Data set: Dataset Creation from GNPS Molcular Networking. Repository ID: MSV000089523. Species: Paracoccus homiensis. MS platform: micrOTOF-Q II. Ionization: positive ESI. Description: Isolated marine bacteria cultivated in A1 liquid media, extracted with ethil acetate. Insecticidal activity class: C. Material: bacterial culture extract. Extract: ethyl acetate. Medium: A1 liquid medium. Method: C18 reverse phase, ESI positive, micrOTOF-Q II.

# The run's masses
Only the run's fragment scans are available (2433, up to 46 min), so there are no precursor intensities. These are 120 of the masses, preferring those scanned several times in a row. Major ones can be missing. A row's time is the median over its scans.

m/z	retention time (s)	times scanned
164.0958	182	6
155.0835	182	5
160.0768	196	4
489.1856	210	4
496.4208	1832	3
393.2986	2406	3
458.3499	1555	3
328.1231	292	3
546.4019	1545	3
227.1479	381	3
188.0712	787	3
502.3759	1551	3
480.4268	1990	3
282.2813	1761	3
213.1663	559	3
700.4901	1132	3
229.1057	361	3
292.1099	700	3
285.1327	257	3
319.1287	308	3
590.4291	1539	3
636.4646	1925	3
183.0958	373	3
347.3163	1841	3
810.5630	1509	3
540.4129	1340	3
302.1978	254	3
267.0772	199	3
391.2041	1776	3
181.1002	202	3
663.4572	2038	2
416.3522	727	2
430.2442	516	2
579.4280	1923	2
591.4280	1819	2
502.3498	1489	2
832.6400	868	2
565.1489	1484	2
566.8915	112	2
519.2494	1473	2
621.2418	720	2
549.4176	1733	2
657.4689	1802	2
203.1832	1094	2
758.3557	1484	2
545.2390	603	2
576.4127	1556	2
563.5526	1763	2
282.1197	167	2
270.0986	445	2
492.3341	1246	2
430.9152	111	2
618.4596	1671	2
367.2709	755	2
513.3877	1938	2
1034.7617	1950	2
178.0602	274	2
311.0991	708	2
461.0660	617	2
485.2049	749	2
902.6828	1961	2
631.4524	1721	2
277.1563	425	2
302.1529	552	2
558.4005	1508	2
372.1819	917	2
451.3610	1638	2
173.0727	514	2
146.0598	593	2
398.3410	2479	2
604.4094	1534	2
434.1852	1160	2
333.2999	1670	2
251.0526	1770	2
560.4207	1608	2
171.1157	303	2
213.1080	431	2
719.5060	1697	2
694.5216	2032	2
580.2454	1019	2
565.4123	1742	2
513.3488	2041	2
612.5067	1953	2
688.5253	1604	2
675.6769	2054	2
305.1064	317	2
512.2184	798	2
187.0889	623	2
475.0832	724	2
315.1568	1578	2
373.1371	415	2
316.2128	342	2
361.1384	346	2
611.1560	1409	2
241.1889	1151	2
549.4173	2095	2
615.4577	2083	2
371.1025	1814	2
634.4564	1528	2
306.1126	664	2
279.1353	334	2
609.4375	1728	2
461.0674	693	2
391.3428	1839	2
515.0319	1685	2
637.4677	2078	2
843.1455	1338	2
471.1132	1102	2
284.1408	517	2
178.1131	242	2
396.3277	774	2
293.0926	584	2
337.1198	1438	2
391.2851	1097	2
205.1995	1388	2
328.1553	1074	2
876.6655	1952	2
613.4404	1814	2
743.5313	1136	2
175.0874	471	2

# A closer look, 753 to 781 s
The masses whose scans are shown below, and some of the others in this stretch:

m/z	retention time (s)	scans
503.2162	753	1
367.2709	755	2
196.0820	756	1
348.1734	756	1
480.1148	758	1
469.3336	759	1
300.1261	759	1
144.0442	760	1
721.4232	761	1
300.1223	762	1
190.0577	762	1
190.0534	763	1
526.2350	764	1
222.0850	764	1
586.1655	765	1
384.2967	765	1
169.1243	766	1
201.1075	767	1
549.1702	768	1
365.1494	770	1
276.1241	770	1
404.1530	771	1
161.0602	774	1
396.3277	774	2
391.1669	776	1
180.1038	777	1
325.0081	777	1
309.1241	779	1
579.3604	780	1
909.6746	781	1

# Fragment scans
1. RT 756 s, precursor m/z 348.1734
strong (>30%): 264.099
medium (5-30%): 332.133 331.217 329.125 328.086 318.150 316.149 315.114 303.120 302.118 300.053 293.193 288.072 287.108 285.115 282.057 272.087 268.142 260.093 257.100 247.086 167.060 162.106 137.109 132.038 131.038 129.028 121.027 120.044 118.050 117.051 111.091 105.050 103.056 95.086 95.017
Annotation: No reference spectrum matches. Formula: undetermined. Small ions: 118.050 C4H8NO3+, 111.091 C6H11N2+, 95.086 C7H11+.

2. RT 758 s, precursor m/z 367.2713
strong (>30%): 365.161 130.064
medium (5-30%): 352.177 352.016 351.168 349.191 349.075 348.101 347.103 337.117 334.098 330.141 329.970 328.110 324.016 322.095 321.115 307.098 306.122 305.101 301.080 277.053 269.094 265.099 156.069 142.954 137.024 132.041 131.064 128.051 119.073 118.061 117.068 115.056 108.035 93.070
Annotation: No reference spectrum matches. Formula: undetermined. Small ions: 130.064 C9H8N+, 93.070 C7H9+.

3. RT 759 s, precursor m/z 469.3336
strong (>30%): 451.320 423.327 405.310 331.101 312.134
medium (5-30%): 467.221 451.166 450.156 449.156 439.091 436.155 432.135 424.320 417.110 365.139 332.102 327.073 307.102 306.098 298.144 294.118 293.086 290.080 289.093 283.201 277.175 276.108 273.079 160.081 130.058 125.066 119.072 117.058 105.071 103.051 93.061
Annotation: Ion formula probably C30H45O4+. Much of the strong signal is not assigned to this ion.

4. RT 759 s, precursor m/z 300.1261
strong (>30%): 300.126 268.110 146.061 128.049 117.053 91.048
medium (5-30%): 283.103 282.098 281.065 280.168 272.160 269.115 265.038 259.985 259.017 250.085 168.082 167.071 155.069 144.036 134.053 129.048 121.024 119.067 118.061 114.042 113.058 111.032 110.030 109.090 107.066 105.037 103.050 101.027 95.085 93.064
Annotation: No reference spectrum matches. Formula: undetermined. Precursor loses C5H8O4 to 168.082. Small ions: 128.049 C9H6N+, 117.053 C5H9O3+, 95.085 C7H11+.

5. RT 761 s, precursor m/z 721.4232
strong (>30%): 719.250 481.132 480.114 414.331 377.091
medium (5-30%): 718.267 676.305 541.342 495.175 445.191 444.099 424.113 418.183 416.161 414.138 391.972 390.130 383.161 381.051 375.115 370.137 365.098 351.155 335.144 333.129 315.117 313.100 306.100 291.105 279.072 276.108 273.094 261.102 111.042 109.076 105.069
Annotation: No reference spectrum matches. Formula: undetermined. Small ions: 109.076 C6H9N2+, 105.069 C8H9+.

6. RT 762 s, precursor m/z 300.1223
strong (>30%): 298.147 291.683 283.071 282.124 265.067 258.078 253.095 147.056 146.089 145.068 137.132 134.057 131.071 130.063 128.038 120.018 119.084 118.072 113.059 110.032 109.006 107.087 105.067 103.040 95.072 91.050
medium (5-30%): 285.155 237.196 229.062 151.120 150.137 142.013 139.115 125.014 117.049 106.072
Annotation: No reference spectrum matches. Formula: undetermined. Small ions: 142.013 C5H4NO4+, 137.132 C10H17+.

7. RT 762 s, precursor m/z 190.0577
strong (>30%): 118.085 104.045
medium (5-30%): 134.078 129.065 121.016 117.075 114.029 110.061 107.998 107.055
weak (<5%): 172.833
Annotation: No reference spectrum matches. Formula: undetermined. Small ions: 129.065 C5H9N2O2+.

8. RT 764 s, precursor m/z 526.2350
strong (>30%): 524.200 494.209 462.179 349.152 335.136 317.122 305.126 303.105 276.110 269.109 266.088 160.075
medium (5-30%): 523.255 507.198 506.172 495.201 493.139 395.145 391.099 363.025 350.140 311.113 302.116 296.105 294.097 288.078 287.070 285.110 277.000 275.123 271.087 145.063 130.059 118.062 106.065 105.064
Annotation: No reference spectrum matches. Formula: undetermined. Small ions: 106.065 C7H8N+, 105.064 C3H9N2O2+.

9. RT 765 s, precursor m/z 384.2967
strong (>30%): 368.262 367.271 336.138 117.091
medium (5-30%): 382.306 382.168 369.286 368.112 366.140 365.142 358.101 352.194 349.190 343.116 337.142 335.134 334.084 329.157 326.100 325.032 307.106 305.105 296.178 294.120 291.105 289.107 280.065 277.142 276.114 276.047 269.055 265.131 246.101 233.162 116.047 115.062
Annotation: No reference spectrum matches. Formula: undetermined. Small ions: 117.091 C6H13O2+.

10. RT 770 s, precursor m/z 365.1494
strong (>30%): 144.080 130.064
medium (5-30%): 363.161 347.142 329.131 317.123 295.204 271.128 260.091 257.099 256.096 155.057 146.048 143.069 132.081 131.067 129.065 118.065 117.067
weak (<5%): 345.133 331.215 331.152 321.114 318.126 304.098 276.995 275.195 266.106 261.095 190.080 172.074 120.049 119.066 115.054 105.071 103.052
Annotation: C21H21N2O4+; most likely C21H20N2O4 as [M+H]+. No structure assigned.
Peak assignments: 260.091: C14H14NO4+; 256.096: C15H14NO3+; 172.074: C11H10NO+; 144.080: C10H10N+; 143.069: C7H11O3+; 132.081: C9H10N+; 130.064: C9H8N+; 129.065: C5H9N2O2+; 118.065: C8H8N+; 115.054: C9H7+

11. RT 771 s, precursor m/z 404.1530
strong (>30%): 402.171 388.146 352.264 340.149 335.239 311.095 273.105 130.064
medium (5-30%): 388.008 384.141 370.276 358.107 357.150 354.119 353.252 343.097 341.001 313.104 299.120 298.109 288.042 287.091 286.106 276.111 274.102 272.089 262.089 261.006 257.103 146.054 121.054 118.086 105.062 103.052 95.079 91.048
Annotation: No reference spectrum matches. Formula: undetermined. Precursor loses C2H6O to 358.107. Small ions: 130.064 C9H8N+, 118.086 C5H12NO2+.

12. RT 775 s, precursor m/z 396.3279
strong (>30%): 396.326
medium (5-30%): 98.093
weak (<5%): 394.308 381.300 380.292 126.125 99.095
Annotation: Composition C27H42NO+; not identified further.

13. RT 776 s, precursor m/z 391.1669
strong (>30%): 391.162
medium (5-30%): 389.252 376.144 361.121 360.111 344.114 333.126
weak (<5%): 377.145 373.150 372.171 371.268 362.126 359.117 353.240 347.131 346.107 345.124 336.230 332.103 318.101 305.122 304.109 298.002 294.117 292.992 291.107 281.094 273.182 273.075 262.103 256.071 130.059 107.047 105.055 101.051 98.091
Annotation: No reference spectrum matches. Formula: undetermined. Precursor loses C2H7N to 346.107, C2H6O to 345.124.

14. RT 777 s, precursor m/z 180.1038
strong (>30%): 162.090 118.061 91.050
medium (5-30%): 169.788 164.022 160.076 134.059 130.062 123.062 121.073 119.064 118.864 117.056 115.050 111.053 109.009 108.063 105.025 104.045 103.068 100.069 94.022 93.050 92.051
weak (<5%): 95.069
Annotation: Ion formula probably C10H14NO2+. A better scan would help confirm this. Much of the strong signal is not assigned to this ion.

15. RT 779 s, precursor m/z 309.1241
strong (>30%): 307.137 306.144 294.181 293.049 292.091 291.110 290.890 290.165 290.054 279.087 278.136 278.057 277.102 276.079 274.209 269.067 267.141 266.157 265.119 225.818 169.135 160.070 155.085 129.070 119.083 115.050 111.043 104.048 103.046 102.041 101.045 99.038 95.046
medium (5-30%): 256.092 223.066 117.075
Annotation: Ion formula probably C18H17N2O3+. Much of the strong signal is not assigned to this ion.

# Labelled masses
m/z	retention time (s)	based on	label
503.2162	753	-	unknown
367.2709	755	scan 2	unknown
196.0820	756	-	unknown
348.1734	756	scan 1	unknown
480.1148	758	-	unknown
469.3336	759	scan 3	tentatively C30H45O4+ (the spectrum may be mixed)
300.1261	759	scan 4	unknown
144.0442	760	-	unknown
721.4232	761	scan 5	unknown
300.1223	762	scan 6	unknown
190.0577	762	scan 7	unknown
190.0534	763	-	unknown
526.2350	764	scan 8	unknown
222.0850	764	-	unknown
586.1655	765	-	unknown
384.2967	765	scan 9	unknown
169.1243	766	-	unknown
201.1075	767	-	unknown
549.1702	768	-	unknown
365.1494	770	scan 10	probably C21H20N2O4 [M+H]+
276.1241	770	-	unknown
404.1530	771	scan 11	unknown
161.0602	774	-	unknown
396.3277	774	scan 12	probably C27H42NO+
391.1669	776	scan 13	unknown
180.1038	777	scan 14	tentatively C10H14NO2+ (the spectrum may be mixed)
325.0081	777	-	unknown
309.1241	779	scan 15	tentatively C18H17N2O3+ (the spectrum may be mixed)
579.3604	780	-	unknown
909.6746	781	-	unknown